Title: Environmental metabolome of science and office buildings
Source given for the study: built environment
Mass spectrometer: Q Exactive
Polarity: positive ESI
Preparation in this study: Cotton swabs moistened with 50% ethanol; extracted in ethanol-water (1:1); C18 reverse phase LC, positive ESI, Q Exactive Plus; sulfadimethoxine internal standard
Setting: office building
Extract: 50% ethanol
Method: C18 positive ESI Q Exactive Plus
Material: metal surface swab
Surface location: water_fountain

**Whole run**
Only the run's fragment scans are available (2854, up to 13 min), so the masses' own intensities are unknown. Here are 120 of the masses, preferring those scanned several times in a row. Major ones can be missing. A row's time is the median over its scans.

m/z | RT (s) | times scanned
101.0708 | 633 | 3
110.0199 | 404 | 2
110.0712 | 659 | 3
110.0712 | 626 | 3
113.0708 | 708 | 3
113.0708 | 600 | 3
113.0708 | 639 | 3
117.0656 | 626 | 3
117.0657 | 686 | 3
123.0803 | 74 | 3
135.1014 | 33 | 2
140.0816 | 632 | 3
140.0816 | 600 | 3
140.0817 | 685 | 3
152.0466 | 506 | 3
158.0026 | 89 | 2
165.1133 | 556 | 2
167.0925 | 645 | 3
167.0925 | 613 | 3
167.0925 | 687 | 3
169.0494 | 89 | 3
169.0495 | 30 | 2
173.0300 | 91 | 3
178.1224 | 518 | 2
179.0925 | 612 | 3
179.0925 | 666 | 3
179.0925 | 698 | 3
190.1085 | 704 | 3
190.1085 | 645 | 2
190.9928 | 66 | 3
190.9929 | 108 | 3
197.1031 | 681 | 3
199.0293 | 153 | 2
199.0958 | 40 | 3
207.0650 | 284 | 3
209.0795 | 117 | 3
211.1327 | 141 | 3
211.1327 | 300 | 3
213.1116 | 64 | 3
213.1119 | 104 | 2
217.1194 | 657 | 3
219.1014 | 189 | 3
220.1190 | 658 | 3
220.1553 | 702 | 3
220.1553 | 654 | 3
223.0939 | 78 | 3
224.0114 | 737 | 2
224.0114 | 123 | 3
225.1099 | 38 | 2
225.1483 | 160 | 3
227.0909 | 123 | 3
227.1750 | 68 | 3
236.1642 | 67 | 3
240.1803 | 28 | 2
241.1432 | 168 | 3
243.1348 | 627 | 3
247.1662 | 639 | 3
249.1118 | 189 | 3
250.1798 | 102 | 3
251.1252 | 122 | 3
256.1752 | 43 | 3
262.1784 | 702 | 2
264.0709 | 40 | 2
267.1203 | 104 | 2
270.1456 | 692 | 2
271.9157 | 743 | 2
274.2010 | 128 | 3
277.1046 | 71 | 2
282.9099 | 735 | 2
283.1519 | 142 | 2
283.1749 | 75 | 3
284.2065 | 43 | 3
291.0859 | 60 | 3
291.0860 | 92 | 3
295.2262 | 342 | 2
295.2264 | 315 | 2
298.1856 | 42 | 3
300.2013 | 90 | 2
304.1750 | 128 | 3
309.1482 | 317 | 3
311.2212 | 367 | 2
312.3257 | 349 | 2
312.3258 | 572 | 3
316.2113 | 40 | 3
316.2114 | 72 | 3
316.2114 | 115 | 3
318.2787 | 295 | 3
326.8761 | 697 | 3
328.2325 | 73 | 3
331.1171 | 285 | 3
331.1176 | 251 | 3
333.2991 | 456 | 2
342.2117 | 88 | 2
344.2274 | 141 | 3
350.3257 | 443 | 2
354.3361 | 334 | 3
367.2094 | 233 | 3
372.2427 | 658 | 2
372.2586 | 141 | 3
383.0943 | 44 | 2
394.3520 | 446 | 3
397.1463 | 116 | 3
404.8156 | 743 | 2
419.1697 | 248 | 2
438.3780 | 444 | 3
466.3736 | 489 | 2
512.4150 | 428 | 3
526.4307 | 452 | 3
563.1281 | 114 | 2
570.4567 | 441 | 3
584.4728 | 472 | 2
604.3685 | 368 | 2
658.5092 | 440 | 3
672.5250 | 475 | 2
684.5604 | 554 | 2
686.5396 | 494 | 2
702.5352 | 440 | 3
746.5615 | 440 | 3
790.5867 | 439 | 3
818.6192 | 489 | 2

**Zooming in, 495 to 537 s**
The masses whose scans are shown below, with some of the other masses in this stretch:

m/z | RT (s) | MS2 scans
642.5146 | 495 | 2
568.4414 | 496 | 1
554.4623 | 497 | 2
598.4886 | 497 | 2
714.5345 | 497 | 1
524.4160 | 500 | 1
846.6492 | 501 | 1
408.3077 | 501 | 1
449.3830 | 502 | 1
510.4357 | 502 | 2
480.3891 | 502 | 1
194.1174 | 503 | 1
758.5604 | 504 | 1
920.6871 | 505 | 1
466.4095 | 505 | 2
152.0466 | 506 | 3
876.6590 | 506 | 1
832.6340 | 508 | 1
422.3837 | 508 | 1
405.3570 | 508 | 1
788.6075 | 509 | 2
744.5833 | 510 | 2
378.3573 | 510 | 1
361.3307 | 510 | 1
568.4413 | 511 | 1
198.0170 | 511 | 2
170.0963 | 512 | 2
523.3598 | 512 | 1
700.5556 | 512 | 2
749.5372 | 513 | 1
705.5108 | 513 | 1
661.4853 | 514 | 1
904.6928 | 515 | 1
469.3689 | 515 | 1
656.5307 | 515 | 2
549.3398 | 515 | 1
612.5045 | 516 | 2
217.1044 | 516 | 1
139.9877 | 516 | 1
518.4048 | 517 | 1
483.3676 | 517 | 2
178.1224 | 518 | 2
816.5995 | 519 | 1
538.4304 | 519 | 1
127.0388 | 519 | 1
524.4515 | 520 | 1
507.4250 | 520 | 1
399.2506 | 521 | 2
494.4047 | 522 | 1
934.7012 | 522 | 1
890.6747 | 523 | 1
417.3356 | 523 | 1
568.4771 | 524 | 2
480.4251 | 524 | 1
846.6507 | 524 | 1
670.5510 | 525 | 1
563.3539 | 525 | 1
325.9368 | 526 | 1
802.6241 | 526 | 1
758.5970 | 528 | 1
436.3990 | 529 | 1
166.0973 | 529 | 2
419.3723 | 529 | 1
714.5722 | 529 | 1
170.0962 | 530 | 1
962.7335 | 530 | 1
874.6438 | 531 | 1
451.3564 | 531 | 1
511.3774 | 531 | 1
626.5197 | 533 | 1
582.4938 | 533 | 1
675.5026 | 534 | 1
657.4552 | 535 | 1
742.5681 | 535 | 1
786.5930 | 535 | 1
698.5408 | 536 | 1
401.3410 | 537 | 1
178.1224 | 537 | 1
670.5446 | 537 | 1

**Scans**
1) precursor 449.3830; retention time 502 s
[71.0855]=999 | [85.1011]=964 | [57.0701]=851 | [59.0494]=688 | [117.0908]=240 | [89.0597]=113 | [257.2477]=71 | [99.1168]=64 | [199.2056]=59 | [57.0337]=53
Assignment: Likely formula C25H52O6 ([M+H]+, ion C25H53O6+). Class: Organooxygen compounds.
Possible structures for C25H52O6 [M+H]+ (probability):
CCCCCCCCCCCCOCC(C)OCC(C)OCC(C)OCCOCCO 0.13
CCCCCCCCCCOCC(C)OCC(C)OCC(C)OCC(C)OCC(C)O (in silico) 0.06
CCCCCCCCCCOC(C)COC(C)COC(C)COC(C)COC(C)CO 0.04
none of these 0.77
Peaks:
m/z 257.2477 C16H33O2+
m/z 199.2056 C13H27O+
m/z 117.0908 C6H13O2+
m/z 99.1168 C7H15+
m/z 85.1011 C6H13+
m/z 71.0855 C5H11+
m/z 59.0494 C3H7O+
m/z 57.0701 C4H9+
m/z 57.0337 C3H5O+

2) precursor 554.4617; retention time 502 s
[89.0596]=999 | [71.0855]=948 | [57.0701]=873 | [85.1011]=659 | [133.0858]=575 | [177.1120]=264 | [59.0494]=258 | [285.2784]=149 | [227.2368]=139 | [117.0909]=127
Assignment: Tentatively CCCCCCCCCCCCCCCOCCOCCOCCOCCOCCOCCOCCO or a related isomer (C29H60O8, [M+NH4]+). Class: Organooxygen compounds.
Peaks:
m/z 285.2784 C18H37O2+
m/z 227.2368 C15H31O+
m/z 117.0909 C6H13O2+
m/z 85.1011 C6H13+
m/z 71.0855 C5H11+
m/z 59.0494 C3H7O+
m/z 57.0701 C4H9+

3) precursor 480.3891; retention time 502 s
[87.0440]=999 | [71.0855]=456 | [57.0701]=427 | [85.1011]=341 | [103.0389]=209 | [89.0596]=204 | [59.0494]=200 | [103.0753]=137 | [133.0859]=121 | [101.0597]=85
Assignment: Likely formula C25H50O7 ([M+NH4]+, ion C25H54NO7+). This scan alone may not settle the call.
Possible structures for C25H50O7 [M+NH4]+ (probability):
CCCCCCCCCCCCCOCCOCCOCCOCCOCCC(=O)OC 0.16
none of these 0.84
Peaks:
m/z 103.0753 C5H11O2+
m/z 103.0389 C4H7O3+
m/z 101.0597 C5H9O2+
m/z 87.0440 C4H7O2+
m/z 85.1011 C6H13+
m/z 71.0855 C5H11+
m/z 59.0494 C3H7O+
m/z 57.0701 C4H9+

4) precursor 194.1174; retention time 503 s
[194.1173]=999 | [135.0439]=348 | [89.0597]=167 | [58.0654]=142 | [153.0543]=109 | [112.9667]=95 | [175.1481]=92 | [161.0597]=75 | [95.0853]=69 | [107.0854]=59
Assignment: Likely formula C11H15NO2 ([M+H]+, ion C11H16NO2+).
Possible structures for C11H15NO2 [M+H]+ (probability):
3,4-Methylenedioxy-N-methylamphetamine (MDMA), CNC(C)Cc1ccc2c(c1)OCO2 0.05
1,3-Benzodioxolylbutanamine, CCC(N)Cc1ccc2c(c1)OCO2 0.04
CNC(C)Cc1cccc(C(=O)O)c1 (in silico) 0.03
none of these 0.88
Peaks:
m/z 194.1173 C11H16NO2+ (precursor)
m/z 135.0439 C8H7O2+
m/z 107.0854 C8H11+
m/z 95.0853 C7H11+
m/z 58.0654 C3H8N+

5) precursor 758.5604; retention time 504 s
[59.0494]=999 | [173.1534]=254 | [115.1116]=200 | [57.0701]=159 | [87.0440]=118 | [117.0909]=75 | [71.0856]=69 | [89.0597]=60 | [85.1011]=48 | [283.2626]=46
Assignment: Tentative composition C38H80NO13+. This scan alone may not settle the call.
Possible structures for C38H76O13 [M+NH4]+ (probability):
CCCCCCCCCCCCCCCC(=O)OCCOCCOCCOCCOCCOCCOCCOCCOCCOCCOCCO 0.41
none of these 0.59
Peaks:
m/z 283.2626 C18H35O2+
m/z 173.1534 C10H21O2+
m/z 117.0909 C6H13O2+
m/z 115.1116 C7H15O+
m/z 89.0597 C4H9O2+
m/z 87.0440 C4H7O2+
m/z 85.1011 C6H13+
m/z 71.0856 C5H11+
m/z 59.0494 C3H7O+
m/z 57.0701 C4H9+

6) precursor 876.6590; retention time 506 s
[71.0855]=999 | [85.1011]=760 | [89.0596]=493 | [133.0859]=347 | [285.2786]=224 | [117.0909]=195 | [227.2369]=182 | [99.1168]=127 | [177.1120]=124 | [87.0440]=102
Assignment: Likely formula C44H90O15 ([M+NH4]+, ion C44H94NO15+).
Possible structures for C44H90O15 [M+NH4]+ (probability):
CCCCCCCCCCCCOCC(C)OCC(C)OCC(C)OCC(C)OCCOCCOCCOCCOCCOCCOCCOCCOCCOCCO (in silico) 0.19
none of these 0.81
Peaks:
m/z 285.2786 C18H37O2+
m/z 227.2369 C15H31O+
m/z 177.1120 C8H17O4+
m/z 133.0859 C6H13O3+
m/z 117.0909 C6H13O2+
m/z 99.1168 C7H15+
m/z 89.0596 C4H9O2+
m/z 87.0440 C4H7O2+
m/z 85.1011 C6H13+
m/z 71.0855 C5H11+

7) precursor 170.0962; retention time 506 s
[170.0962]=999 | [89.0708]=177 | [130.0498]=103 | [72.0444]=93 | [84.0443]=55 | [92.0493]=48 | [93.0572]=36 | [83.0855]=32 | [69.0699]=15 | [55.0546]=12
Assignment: Ion formula C12H12N+; adduct and structure open.

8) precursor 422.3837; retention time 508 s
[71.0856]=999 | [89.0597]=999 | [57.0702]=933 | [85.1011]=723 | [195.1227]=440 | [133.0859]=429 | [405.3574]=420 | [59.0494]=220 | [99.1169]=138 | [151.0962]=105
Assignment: Tentatively 2-[2-[2-(2-pentadecoxyethoxy)ethoxy]ethoxy]ethanol, CCCCCCCCCCCCCCCOCCOCCOCCOCCO or a related isomer (C23H48O5, [M+NH4]+). Class: Organooxygen compounds.
Possible structures for C23H48O5 [M+NH4]+ (probability):
2-[2-[2-(2-pentadecoxyethoxy)ethoxy]ethoxy]ethanol, CCCCCCCCCCCCCCCOCCOCCOCCOCCO 0.38
none of these 0.62
Peaks:
m/z 405.3574 C23H49O5+
m/z 195.1227 C8H19O5+
m/z 151.0962 C6H15O4+
m/z 99.1169 C7H15+
m/z 85.1011 C6H13+
m/z 71.0856 C5H11+
m/z 59.0494 C3H7O+
m/z 57.0702 C4H9+

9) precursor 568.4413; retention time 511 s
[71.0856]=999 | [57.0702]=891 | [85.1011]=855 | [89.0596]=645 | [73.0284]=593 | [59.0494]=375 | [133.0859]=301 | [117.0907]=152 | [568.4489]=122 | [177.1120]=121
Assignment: Likely formula C29H58O9 ([M+NH4]+, ion C29H62NO9+).
Peaks:
m/z 177.1120 C8H17O4+
m/z 133.0859 C6H13O3+
m/z 117.0907 C6H13O2+
m/z 89.0596 C4H9O2+
m/z 85.1011 C6H13+
m/z 73.0284 C3H5O2+
m/z 71.0856 C5H11+
m/z 59.0494 C3H7O+
m/z 57.0702 C4H9+

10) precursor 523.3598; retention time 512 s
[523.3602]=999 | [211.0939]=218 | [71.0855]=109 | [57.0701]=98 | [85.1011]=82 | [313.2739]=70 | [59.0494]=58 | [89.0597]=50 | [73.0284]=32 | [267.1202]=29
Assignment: Tentative composition C28H52NaO7+.
Peaks:
m/z 523.3602 C28H52NaO7+ (precursor)
m/z 313.2739 C19H37O3+
m/z 267.1202 C12H20NaO5+
m/z 211.0939 C9H16NaO4+
m/z 85.1011 C6H13+
m/z 73.0284 C3H5O2+
m/z 71.0855 C5H11+
m/z 59.0494 C3H7O+
m/z 57.0701 C4H9+

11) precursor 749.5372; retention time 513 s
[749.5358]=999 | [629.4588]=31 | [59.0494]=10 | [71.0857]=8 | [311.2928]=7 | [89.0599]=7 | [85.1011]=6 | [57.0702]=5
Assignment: Likely formula C38H78O12 ([M+Na]+, ion C38H78NaO12+). Class: Organooxygen compounds. This ion alone may not settle the call.
Peaks:
m/z 749.5358 C38H78NaO12+ (precursor)
m/z 629.4588 C33H66NaO9+
m/z 89.0599 C4H9O2+
m/z 85.1011 C6H13+
m/z 71.0857 C5H11+
m/z 59.0494 C3H7O+
m/z 57.0702 C4H9+

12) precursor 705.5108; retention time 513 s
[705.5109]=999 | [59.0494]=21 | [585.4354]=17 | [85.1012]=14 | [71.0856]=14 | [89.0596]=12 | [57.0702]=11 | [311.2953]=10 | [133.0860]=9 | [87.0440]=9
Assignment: Tentatively CCCCCCCCCCCCCCCCOCCOCCOCCOCCOCCOCCOCCOCCOCCOCCO or a related isomer (C36H74O11, [M+Na]+). Class: Organooxygen compounds. This ion alone may not settle the call.
Peaks:
m/z 705.5109 C36H74NaO11+ (precursor)
m/z 585.4354 C33H61O8+
m/z 133.0860 C6H13O3+
m/z 89.0596 C4H9O2+
m/z 87.0440 C4H7O2+
m/z 85.1012 C6H13+
m/z 71.0856 C5H11+
m/z 59.0494 C3H7O+
m/z 57.0702 C4H9+

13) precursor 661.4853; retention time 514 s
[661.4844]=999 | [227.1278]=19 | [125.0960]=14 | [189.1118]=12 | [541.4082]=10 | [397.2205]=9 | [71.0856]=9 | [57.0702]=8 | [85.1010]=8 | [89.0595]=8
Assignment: Likely formula C34H70O10 ([M+Na]+, ion C34H70NaO10+). This ion alone may not settle the call.
Peaks:
m/z 661.4844 C34H70NaO10+ (precursor)
m/z 227.1278 C12H19O4+
m/z 189.1118 C9H17O4+
m/z 125.0960 C8H13O+
m/z 85.1010 C6H13+
m/z 71.0856 C5H11+
m/z 57.0702 C4H9+

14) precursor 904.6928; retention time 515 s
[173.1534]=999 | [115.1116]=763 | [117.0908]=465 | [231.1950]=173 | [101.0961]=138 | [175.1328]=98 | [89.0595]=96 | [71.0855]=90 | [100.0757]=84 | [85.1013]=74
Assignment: Tentative composition C46H98NO15+.
Possible structures for C46H94O15 [M+NH4]+ (probability):
CCCCOCC(C)OCC(C)OCC(C)OCC(C)OCC(C)OCC(C)OCC(C)OCC(C)OCC(C)OCC(C)OCC(C)OCC(C)OCC(C)OCC(C)O 0.43
CCCCOC(C)COC(C)COC(C)COC(C)COC(C)COC(C)COC(C)COC(C)COC(C)COC(C)COC(C)COC(C)COC(C)COC(C)CO 0.09
none of these 0.48
Peaks:
m/z 231.1950 C13H27O3+
m/z 175.1328 C9H19O3+
m/z 173.1534 C10H21O2+
m/z 117.0908 C6H13O2+
m/z 115.1116 C7H15O+
m/z 101.0961 C6H13O+
m/z 89.0595 C4H9O2+
m/z 85.1013 C6H13+
m/z 71.0855 C5H11+

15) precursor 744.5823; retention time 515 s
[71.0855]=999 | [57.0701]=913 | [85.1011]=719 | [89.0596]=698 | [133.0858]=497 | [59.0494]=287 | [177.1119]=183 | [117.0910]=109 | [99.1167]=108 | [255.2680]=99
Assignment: Elutes with scan 11, and together they fit one molecule, C38H78O12, as [M+Na]+ there and [M+NH4]+ here. So this ion is probably C38H82NO12+.
Possible structures for C38H78O12 [M+NH4]+ (probability):
CCCCCCCCCCCCOCC(C)OCC(C)OCC(C)OCC(C)OCCOCCOCCOCCOCCOCCOCCO (in silico) 0.15
none of these 0.85
Peaks:
m/z 255.2680 C17H35O+
m/z 177.1119 C8H17O4+
m/z 133.0858 C6H13O3+
m/z 117.0910 C6H13O2+
m/z 99.1167 C7H15+
m/z 89.0596 C4H9O2+
m/z 85.1011 C6H13+
m/z 71.0855 C5H11+
m/z 59.0494 C3H7O+
m/z 57.0701 C4H9+

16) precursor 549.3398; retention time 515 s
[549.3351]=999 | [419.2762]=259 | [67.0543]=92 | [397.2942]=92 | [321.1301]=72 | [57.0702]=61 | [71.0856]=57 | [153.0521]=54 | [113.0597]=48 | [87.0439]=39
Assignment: By mass alone: 113.0597 C6H9O2+, 87.0439 C4H7O2+, 71.0856 C5H11+, 67.0543 C5H7+, 57.0702 C4H9+. No confident formula. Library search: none.

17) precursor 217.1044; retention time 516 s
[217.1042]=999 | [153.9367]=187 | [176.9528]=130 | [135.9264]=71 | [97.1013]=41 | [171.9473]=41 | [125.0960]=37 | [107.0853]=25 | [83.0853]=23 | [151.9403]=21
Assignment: Tentative composition C8H18NaO5+. This scan alone may not settle the call.

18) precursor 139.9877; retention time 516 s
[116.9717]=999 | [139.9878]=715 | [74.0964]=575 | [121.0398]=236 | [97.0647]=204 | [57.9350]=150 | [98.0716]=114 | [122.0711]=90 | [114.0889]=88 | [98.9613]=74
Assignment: Reads as inorganic or metal-containing ion. This scan alone may not settle the call.

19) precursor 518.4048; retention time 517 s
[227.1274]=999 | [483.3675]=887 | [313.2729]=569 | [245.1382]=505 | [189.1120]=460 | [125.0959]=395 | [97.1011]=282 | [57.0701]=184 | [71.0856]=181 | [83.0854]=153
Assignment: Tentative composition C28H56NO7+.
Peaks:
m/z 483.3675 C28H51O6+
m/z 313.2729 C19H37O3+
m/z 245.1382 C12H21O5+
m/z 227.1274 C12H19O4+
m/z 189.1120 C9H17O4+
m/z 125.0959 C8H13O+
m/z 97.1011 C7H13+
m/z 83.0854 C6H11+
m/z 71.0856 C5H11+
m/z 57.0701 C4H9+

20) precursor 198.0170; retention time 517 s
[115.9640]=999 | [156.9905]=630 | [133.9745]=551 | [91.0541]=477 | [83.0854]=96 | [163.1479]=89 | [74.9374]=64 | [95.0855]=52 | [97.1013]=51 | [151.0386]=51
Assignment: No confident formula. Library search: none.

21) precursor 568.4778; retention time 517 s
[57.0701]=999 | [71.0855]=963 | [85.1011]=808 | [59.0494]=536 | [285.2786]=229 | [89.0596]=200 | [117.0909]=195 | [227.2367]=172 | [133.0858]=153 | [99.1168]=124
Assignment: Tentatively CCCCCCCCCCCCOCC(C)OCC(C)OCC(C)OCC(C)OCCOCCOCCO or a related isomer (C30H62O8, [M+NH4]+). Class: Organooxygen compounds.
Possible structures for C30H62O8 [M+NH4]+ (probability):
CCCCCCCCCCCCOCC(C)OCC(C)OCC(C)OCC(C)OCCOCCOCCO 0.22
CCCCCCCCCCCCCOCC(C)OCC(C)OCC(C)OCCOCCOCCOCCO 0.14
none of these 0.64
Peaks:
m/z 285.2786 C18H37O2+
m/z 227.2367 C15H31O+
m/z 117.0909 C6H13O2+
m/z 99.1168 C7H15+
m/z 85.1011 C6H13+
m/z 71.0855 C5H11+
m/z 59.0494 C3H7O+
m/z 57.0701 C4H9+

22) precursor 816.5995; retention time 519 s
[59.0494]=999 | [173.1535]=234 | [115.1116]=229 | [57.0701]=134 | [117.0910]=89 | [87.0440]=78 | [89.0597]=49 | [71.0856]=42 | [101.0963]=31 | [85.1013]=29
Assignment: By mass alone: 173.1535 C10H21O2+, 117.0910 C6H13O2+, 115.1116 C7H15O+, 87.0440 C4H7O2+, 59.0494 C3H7O+, 57.0701 C4H9+. No confident formula. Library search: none.

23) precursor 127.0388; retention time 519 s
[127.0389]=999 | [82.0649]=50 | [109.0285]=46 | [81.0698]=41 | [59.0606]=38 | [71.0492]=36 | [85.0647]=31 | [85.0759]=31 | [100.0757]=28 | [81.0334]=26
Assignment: Losses from the precursor: H2O to 109.0285, CH2O2 to 81.0334. By mass alone: 109.0285 C6H5O2+, 81.0334 C5H5O+, 71.0492 C4H7O+. No confident formula. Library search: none.

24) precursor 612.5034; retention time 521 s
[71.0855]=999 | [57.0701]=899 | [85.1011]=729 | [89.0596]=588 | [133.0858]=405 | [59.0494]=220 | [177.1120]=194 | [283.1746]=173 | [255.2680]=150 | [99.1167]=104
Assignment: Tentatively CCCCCCCCCCCCOCC(C)OCC(C)OCC(C)OCC(C)OCCOCCOCCOCCO or a related isomer (C32H66O9, [M+NH4]+). Class: Organooxygen compounds.
Peaks:
m/z 283.1746 C12H27O7+
m/z 255.2680 C17H35O+
m/z 99.1167 C7H15+
m/z 85.1011 C6H13+
m/z 71.0855 C5H11+
m/z 59.0494 C3H7O+
m/z 57.0701 C4H9+

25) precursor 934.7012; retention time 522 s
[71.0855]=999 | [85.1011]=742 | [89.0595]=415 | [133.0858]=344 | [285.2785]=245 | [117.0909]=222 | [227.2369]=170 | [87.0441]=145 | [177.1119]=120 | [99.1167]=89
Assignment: Likely formula C47H96O16 ([M+NH4]+, ion C47H100NO16+).
Peaks:
m/z 285.2785 C18H37O2+
m/z 227.2369 C15H31O+
m/z 177.1119 C8H17O4+
m/z 133.0858 C6H13O3+
m/z 117.0909 C6H13O2+
m/z 99.1167 C7H15+
m/z 89.0595 C4H9O2+
m/z 87.0441 C4H7O2+
m/z 85.1011 C6H13+
m/z 71.0855 C5H11+

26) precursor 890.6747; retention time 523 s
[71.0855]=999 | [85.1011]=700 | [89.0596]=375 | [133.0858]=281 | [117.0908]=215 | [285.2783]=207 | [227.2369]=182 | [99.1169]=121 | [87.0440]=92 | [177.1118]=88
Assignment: Likely formula C45H92O15 ([M+NH4]+, ion C45H96NO15+). Class: Organooxygen compounds.
Possible structures for C45H92O15 [M+NH4]+ (probability):
CCCCCCCCCCCCOCC(C)OCC(C)OCC(C)OCC(C)OCC(C)OCCOCCOCCOCCOCCOCCOCCOCCOCCO (in silico) 0.09
CCCCCCCCCCCCOCC(C)OCC(C)OCC(C)OCCOCCOCCOCCOCCOCCOCCOCCOCCOCCOCCOCC (in silico) 0.04
none of these 0.87
Peaks:
m/z 285.2783 C18H37O2+
m/z 227.2369 C15H31O+
m/z 177.1118 C8H17O4+
m/z 133.0858 C6H13O3+
m/z 117.0908 C6H13O2+
m/z 99.1169 C7H15+
m/z 89.0596 C4H9O2+
m/z 87.0440 C4H7O2+
m/z 85.1011 C6H13+
m/z 71.0855 C5H11+

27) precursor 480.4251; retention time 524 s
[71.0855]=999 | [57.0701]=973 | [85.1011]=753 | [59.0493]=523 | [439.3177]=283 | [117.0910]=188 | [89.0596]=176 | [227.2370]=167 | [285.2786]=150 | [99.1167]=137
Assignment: Tentatively CCCCCCCCCCCCCOCC(C)OCC(C)OCC(C)OCCOCCO or a related isomer (C26H54O6, [M+NH4]+). Class: Organooxygen compounds.
Possible structures for C26H54O6 [M+NH4]+ (probability):
CCCCCCCCCCCCCOCC(C)OCC(C)OCC(C)OCCOCCO 0.35
CCCCCCCCCCCCCCOCC(C)OCC(C)OCCOCCOCCO 0.05
none of these 0.60
Peaks:
m/z 227.2370 C15H31O+
m/z 117.0910 C6H13O2+
m/z 99.1167 C7H15+
m/z 85.1011 C6H13+
m/z 71.0855 C5H11+
m/z 59.0493 C3H7O+
m/z 57.0701 C4H9+

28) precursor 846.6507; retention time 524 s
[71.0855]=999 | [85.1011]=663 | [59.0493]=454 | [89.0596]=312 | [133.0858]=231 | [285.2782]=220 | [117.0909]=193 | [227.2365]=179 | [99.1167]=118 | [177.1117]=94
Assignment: Likely formula C43H88O14 ([M+NH4]+, ion C43H92NO14+). Class: Organooxygen compounds.
Possible structures for C43H88O14 [M+NH4]+ (probability):
CCCCCCCCCCCCOCC(C)OCC(C)OCC(C)OCC(C)OCC(C)OCCOCCOCCOCCOCCOCCOCCOCCO (in silico) 0.14
none of these 0.86
Peaks:
m/z 285.2782 C18H37O2+
m/z 227.2365 C15H31O+
m/z 177.1117 C8H17O4+
m/z 133.0858 C6H13O3+
m/z 117.0909 C6H13O2+
m/z 99.1167 C7H15+
m/z 89.0596 C4H9O2+
m/z 85.1011 C6H13+
m/z 71.0855 C5H11+
m/z 59.0493 C3H7O+

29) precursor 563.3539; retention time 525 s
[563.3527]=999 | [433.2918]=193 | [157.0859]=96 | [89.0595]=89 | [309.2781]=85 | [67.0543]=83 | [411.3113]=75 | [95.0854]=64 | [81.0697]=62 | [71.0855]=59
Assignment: By mass alone: 157.0859 C8H13O3+, 95.0854 C7H11+, 89.0595 C4H9O2+, 81.0697 C6H9+, 71.0855 C5H11+, 67.0543 C5H7+. No confident formula. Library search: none.

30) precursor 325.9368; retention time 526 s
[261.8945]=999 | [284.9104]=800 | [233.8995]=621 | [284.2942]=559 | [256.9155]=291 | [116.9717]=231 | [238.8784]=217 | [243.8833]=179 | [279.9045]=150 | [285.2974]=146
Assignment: Reads as inorganic or metal-containing ion.

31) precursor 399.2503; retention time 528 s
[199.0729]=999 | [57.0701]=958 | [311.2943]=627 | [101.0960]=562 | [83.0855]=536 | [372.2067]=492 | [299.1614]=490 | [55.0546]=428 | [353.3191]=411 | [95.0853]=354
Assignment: Tentatively Tri(butoxyethyl)phosphate, CCCCOCCOP(=O)(OCCOCCCC)OCCOCCCC or a related isomer (C18H39O7P, [M+H]+).
Possible structures for C18H39O7P [M+H]+ (probability):
Tri(butoxyethyl)phosphate, CCCCOCCOP(=O)(OCCOCCCC)OCCOCCCC 0.41
none of these 0.59
Peaks:
m/z 299.1614 C12H28O6P+
m/z 199.0729 C6H16O5P+
m/z 101.0960 C6H13O+
m/z 95.0853 C7H11+
m/z 83.0855 C6H11+
m/z 57.0701 C4H9+
m/z 55.0546 C4H7+

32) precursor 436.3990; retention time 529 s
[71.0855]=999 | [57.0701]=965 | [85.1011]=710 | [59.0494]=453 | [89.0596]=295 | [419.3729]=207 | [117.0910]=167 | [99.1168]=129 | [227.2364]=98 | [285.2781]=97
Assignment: Tentatively CCCCCCCCCCCCOCC(C)OCC(C)OCC(C)OCC(C)O or a related isomer (C24H50O5, [M+NH4]+). Class: Organooxygen compounds.
Peaks:
m/z 419.3729 C24H51O5+
m/z 227.2364 C15H31O+
m/z 117.0910 C6H13O2+
m/z 99.1168 C7H15+
m/z 85.1011 C6H13+
m/z 71.0855 C5H11+
m/z 59.0494 C3H7O+
m/z 57.0701 C4H9+

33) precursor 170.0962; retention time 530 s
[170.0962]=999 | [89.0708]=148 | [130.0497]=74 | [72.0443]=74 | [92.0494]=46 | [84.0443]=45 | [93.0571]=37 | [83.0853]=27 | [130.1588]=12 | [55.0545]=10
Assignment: Ion formula C12H12N+; adduct and structure open. Possibly formed in the source.

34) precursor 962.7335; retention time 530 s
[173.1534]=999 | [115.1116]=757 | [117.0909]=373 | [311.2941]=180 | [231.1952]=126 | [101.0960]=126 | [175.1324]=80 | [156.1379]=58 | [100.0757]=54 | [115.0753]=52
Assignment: Tentative composition C49H104NO16+.
Possible structures for C49H100O16 [M+NH4]+ (probability):
CCCCOCC(C)OCC(C)OCC(C)OCC(C)OCC(C)OCC(C)OCC(C)OCC(C)OCC(C)OCC(C)OCC(C)OCC(C)OCC(C)OCC(C)OCC(C)O (in silico) 0.13
none of these 0.87
Peaks:
m/z 311.2941 C20H39O2+
m/z 231.1952 C13H27O3+
m/z 175.1324 C9H19O3+
m/z 173.1534 C10H21O2+
m/z 156.1379 C9H18NO+
m/z 117.0909 C6H13O2+
m/z 115.1116 C7H15O+
m/z 115.0753 C6H11O2+
m/z 101.0960 C6H13O+

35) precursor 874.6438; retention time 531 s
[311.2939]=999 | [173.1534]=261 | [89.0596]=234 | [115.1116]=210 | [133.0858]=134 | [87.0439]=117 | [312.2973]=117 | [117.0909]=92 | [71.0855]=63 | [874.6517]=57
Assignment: Tentative composition C44H92NO15+.
Possible structures for C44H88O15 [M+NH4]+ (probability):
CCCCCCCCCCCCCCCCCC(=O)OCCOCCOCCOCCOCCOCCOCCOCCOCCOCCOCCOCCOCCO (in silico) 0.20
none of these 0.80
Peaks:
m/z 874.6517 C44H92NO15+ (precursor)
m/z 311.2939 C20H39O2+
m/z 173.1534 C10H21O2+
m/z 133.0858 C6H13O3+
m/z 117.0909 C6H13O2+
m/z 115.1116 C7H15O+
m/z 89.0596 C4H9O2+
m/z 87.0439 C4H7O2+
m/z 71.0855 C5H11+

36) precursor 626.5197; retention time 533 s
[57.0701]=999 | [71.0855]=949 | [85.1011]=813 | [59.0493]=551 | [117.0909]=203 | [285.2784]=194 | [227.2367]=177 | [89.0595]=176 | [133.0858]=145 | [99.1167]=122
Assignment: Tentatively CCCCCCCCCCCCCCOCC(C)OCC(C)OCC(C)OCCOCCOCCOCCOCCO or a related isomer (C33H68O9, [M+NH4]+). Class: Organooxygen compounds.
Peaks:
m/z 285.2784 C18H37O2+
m/z 227.2367 C15H31O+
m/z 117.0909 C6H13O2+
m/z 99.1167 C7H15+
m/z 85.1011 C6H13+
m/z 71.0855 C5H11+
m/z 59.0493 C3H7O+
m/z 57.0701 C4H9+

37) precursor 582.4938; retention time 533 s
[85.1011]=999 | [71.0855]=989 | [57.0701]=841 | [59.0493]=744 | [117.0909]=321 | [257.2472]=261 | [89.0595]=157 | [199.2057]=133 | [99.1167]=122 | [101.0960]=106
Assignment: Likely formula C31H64O8 ([M+NH4]+, ion C31H68NO8+). Class: Organooxygen compounds.
Possible structures for C31H64O8 [M+NH4]+ (probability):
CCCCCCCCCCOCC(C)OCC(C)OCC(C)OCC(C)OCC(C)OCC(C)OCC(C)O (in silico) 0.11
CCCCCCCCCCCCOCC(C)OCC(C)OCC(C)OCC(C)OCC(C)OCCOCCO 0.06
CCCCCCCCCCCCCOCC(C)OCC(C)OCC(C)OCC(C)OCCOCCOCCO 0.05
none of these 0.78
Peaks:
m/z 257.2472 C16H33O2+
m/z 199.2057 C13H27O+
m/z 117.0909 C6H13O2+
m/z 101.0960 C6H13O+
m/z 99.1167 C7H15+
m/z 85.1011 C6H13+
m/z 71.0855 C5H11+
m/z 59.0493 C3H7O+
m/z 57.0701 C4H9+

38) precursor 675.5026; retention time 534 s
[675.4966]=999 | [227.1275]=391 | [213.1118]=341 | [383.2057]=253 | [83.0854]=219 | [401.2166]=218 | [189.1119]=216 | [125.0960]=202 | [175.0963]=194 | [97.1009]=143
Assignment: By mass alone: 125.0960 C8H13O+, 97.1009 C7H13+, 83.0854 C6H11+. No confident formula. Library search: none.

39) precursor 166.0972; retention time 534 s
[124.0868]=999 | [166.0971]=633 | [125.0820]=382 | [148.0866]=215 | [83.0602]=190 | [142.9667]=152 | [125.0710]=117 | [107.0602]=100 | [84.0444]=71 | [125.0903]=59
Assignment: Likely formula C8H11N3O ([M+H]+, ion C8H12N3O+).
Possible structures for C8H11N3O [M+H]+ (probability):
N-(2,5-dimethylpyrimidin-4-yl)acetamide, CC(=O)Nc1nc(C)ncc1C (in silico) 0.09
CC(=O)Nc1cnc(C)nc1C (in silico) 0.04
CC(=O)Nc1nc(C)cnc1C (in silico) 0.04
none of these 0.83
Peaks:
m/z 166.0971 C8H12N3O+ (precursor)
m/z 148.0866 C8H10N3+
m/z 125.0710 C6H9N2O+
m/z 124.0868 C6H10N3+
m/z 107.0602 C6H7N2+
m/z 84.0444 C4H6NO+
m/z 83.0602 C4H7N2+

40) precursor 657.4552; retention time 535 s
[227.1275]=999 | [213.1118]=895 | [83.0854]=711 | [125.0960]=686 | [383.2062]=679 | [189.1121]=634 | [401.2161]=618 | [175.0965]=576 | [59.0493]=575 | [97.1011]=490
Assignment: Tentative composition C36H65O10+.
Peaks:
m/z 401.2161 C20H33O8+
m/z 383.2062 C20H31O7+
m/z 227.1275 C12H19O4+
m/z 213.1118 C11H17O4+
m/z 189.1121 C9H17O4+
m/z 175.0965 C8H15O4+
m/z 125.0960 C8H13O+
m/z 97.1011 C7H13+
m/z 83.0854 C6H11+
m/z 59.0493 C3H7O+

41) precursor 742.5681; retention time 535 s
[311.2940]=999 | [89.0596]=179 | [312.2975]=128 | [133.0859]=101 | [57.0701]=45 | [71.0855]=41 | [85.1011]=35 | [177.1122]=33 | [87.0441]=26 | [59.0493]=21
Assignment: Tentatively CCCCCCCCCCCCCCCCCC(=O)OCCOCCOCCOCCOCCOCCOCCOCCOCCOCCO or a related isomer (C38H76O12, [M+NH4]+). Class: Fatty Acyls.
Peaks:
m/z 311.2940 C20H39O2+
m/z 133.0859 C6H13O3+
m/z 89.0596 C4H9O2+
m/z 71.0855 C5H11+
m/z 57.0701 C4H9+

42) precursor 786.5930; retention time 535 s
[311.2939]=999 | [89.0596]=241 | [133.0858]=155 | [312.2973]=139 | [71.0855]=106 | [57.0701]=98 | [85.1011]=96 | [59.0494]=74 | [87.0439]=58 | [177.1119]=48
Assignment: Tentatively CCCCCCCCCCCCCCCCCC(=O)OCCOCCOCCOCCOCCOCCOCCOCCOCCOCCOCCO or a related isomer (C40H80O13, [M+NH4]+).
Peaks:
m/z 311.2939 C20H39O2+
m/z 177.1119 C8H17O4+
m/z 133.0858 C6H13O3+
m/z 89.0596 C4H9O2+
m/z 87.0439 C4H7O2+
m/z 85.1011 C6H13+
m/z 71.0855 C5H11+
m/z 59.0494 C3H7O+
m/z 57.0701 C4H9+

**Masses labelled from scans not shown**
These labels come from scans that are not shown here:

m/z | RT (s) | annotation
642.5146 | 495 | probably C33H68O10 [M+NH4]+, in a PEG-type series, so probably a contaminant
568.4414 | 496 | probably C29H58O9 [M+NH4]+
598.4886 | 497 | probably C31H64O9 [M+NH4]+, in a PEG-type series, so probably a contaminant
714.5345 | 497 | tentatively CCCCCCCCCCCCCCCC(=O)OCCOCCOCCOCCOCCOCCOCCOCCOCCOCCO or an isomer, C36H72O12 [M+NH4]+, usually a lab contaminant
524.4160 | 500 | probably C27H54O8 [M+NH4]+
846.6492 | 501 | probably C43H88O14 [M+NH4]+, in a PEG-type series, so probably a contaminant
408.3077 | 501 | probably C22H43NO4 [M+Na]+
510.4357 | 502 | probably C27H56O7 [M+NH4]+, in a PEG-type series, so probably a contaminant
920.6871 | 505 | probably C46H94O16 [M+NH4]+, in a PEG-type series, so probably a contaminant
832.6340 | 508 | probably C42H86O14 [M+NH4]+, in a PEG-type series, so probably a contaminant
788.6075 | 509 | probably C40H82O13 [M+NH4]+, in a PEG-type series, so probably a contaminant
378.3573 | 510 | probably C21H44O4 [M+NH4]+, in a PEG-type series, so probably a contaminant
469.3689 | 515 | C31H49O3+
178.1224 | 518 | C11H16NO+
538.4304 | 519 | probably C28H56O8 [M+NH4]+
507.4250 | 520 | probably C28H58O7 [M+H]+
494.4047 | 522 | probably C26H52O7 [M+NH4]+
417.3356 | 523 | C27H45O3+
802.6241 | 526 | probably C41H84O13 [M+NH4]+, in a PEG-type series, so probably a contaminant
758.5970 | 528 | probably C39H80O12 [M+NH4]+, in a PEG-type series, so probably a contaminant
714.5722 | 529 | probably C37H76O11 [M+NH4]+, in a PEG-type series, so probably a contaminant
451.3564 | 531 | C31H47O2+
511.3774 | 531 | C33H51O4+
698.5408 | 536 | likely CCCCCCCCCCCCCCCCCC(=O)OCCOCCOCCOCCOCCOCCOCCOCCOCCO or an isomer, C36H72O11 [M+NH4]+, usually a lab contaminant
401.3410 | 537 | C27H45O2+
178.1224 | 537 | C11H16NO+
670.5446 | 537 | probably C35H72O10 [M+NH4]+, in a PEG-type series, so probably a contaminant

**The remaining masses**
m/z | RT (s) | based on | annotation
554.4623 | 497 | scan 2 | tentatively CCCCCCCCCCCCCCCOCCOCCOCCOCCOCCOCCOCCO or an isomer, C29H60O8 [M+NH4]+, usually a lab contaminant
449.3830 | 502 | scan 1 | probably C25H52O6 [M+H]+
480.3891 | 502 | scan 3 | probably C25H50O7 [M+NH4]+
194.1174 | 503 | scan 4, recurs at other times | probably C11H15NO2 [M+H]+ (perhaps background, or a peak's tail)
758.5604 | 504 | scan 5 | tentatively C38H80NO13+
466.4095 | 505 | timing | probably [M+NH4]+ of the molecule that gives 449.3830 (C25H52O6)
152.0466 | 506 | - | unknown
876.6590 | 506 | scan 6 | probably C44H90O15 [M+NH4]+, in a PEG-type series, so probably a contaminant
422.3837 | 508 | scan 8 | tentatively 2-[2-[2-(2-pentadecoxyethoxy)ethoxy]ethoxy]ethanol or an isomer, C23H48O5 [M+NH4]+, usually a lab contaminant
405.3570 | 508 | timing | probably [M+H]+ of the molecule that gives 422.3837 (C23H48O5), usually a lab contaminant
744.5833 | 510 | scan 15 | probably C38H78O12 [M+NH4]+, in a PEG-type series, so probably a contaminant
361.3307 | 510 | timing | probably [M+H]+ of the molecule that gives 378.3573 (C21H44O4), in a PEG-type series, so probably a contaminant
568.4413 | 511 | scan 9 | probably C29H58O9 [M+NH4]+
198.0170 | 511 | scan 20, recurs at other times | unknown (perhaps background, or a peak's tail)
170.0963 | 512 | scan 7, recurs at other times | probably C12H12N+ (perhaps background, or a peak's tail)
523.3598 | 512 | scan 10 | tentatively C28H52NaO7+
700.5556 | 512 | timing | probably [M+NH4]+ of the molecule that gives 705.5108 (C36H74O11), usually a lab contaminant
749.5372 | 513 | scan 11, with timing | probably [M+Na]+ of the molecule that gives 744.5833 (C38H78O12), in a PEG-type series, so probably a contaminant
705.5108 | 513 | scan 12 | tentatively CCCCCCCCCCCCCCCCOCCOCCOCCOCCOCCOCCOCCOCCOCCOCCO or an isomer, C36H74O11 [M+Na]+, usually a lab contaminant
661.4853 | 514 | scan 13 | probably C34H70O10 [M+Na]+
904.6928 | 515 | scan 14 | tentatively C46H98NO15+
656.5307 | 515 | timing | probably [M+NH4]+ of the molecule that gives 661.4853 (C34H70O10)
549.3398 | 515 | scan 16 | unknown
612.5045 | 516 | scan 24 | tentatively CCCCCCCCCCCCOCC(C)OCC(C)OCC(C)OCC(C)OCCOCCOCCOCCO or an isomer, C32H66O9 [M+NH4]+, usually a lab contaminant
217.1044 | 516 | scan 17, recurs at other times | tentatively C8H18NaO5+ (perhaps background, or a peak's tail)
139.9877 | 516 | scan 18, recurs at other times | probably an inorganic or metal-containing ion (perhaps background, or a peak's tail)
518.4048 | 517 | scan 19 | tentatively C28H56NO7+
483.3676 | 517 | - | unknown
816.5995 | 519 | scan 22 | unknown
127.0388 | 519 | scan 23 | unknown
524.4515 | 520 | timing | probably [M+NH4]+ of the molecule that gives 507.4250 (C28H58O7)
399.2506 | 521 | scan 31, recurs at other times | tentatively Tri(butoxyethyl)phosphate or an isomer, C18H39O7P [M+H]+, usually a lab contaminant (perhaps background, or a peak's tail)
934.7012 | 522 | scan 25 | probably C47H96O16 [M+NH4]+
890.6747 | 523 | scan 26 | probably C45H92O15 [M+NH4]+
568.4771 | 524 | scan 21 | tentatively CCCCCCCCCCCCOCC(C)OCC(C)OCC(C)OCC(C)OCCOCCOCCO or an isomer, C30H62O8 [M+NH4]+, usually a lab contaminant
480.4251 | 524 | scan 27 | tentatively CCCCCCCCCCCCCOCC(C)OCC(C)OCC(C)OCCOCCO or an isomer, C26H54O6 [M+NH4]+, usually a lab contaminant
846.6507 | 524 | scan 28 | probably C43H88O14 [M+NH4]+, in a PEG-type series, so probably a contaminant
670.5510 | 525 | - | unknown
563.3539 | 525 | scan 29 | unknown
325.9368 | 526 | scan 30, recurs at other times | probably an inorganic or metal-containing ion (perhaps background, or a peak's tail)
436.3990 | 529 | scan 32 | tentatively CCCCCCCCCCCCOCC(C)OCC(C)OCC(C)OCC(C)O or an isomer, C24H50O5 [M+NH4]+, usually a lab contaminant
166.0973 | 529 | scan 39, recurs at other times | probably C8H11N3O [M+H]+ (perhaps background, or a peak's tail)
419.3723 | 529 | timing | probably [M+H]+ of the molecule that gives 436.3990 (tentatively CCCCCCCCCCCCOCC(C)OCC(C)OCC(C)OCC(C)O or an isomer), usually a lab contaminant
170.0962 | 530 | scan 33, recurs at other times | probably C12H12N+ (perhaps background, or a peak's tail)
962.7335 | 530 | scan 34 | tentatively C49H104NO16+
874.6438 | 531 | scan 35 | tentatively C44H92NO15+
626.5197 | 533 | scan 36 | tentatively CCCCCCCCCCCCCCOCC(C)OCC(C)OCC(C)OCCOCCOCCOCCOCCO or an isomer, C33H68O9 [M+NH4]+, usually a lab contaminant
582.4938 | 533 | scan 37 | probably C31H64O8 [M+NH4]+, in a PEG-type series, so probably a contaminant
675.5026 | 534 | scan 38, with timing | probably [M+Na]+ of the molecule that gives 670.5446 (C35H72O10), in a PEG-type series, so probably a contaminant
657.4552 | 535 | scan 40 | tentatively C36H65O10+
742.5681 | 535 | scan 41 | tentatively CCCCCCCCCCCCCCCCCC(=O)OCCOCCOCCOCCOCCOCCOCCOCCOCCOCCO or an isomer, C38H76O12 [M+NH4]+, usually a lab contaminant
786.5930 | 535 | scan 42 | tentatively CCCCCCCCCCCCCCCCCC(=O)OCCOCCOCCOCCOCCOCCOCCOCCOCCOCCOCCO or an isomer, C40H80O13 [M+NH4]+, usually a lab contaminant

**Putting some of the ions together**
- At 502 s, 2 masses probably come from one molecule, C25H52O6: 449.3830 [M+H]+ and 466.4095 [M+NH4]+.
- At 508 s, 2 masses probably come from one molecule, tentatively 2-[2-[2-(2-pentadecoxyethoxy)ethoxy]ethoxy]ethanol or an isomer (C23H48O5), usually a lab contaminant: 422.3837 [M+NH4]+ and 405.3570 [M+H]+.
- At 510 s, 2 masses probably come from one molecule, C38H78O12, in a PEG-type series, so probably a contaminant: 744.5833 [M+NH4]+ and 749.5372 [M+Na]+.
- At 510 s, 2 masses probably come from one molecule, C21H44O4, in a PEG-type series, so probably a contaminant: 378.3573 [M+NH4]+ and 361.3307 [M+H]+.
- At 513 s, 2 masses probably come from one molecule, tentatively CCCCCCCCCCCCCCCCOCCOCCOCCOCCOCCOCCOCCOCCOCCOCCO or an isomer (C36H74O11), usually a lab contaminant: 705.5108 [M+Na]+ and 700.5556 [M+NH4]+.
- At 514 s, 2 masses probably come from one molecule, C34H70O10: 661.4853 [M+Na]+ and 656.5307 [M+NH4]+.
- At 520 s, 2 masses probably come from one molecule, C28H58O7: 507.4250 [M+H]+ and 524.4515 [M+NH4]+.
- At 529 s, 2 masses probably come from one molecule, tentatively CCCCCCCCCCCCOCC(C)OCC(C)OCC(C)OCC(C)O or an isomer (C24H50O5), usually a lab contaminant: 436.3990 [M+NH4]+ and 419.3723 [M+H]+.
- At 537 s, 2 masses probably come from one molecule, C35H72O10, in a PEG-type series, so probably a contaminant: 670.5446 [M+NH4]+ and 675.5026 [M+Na]+.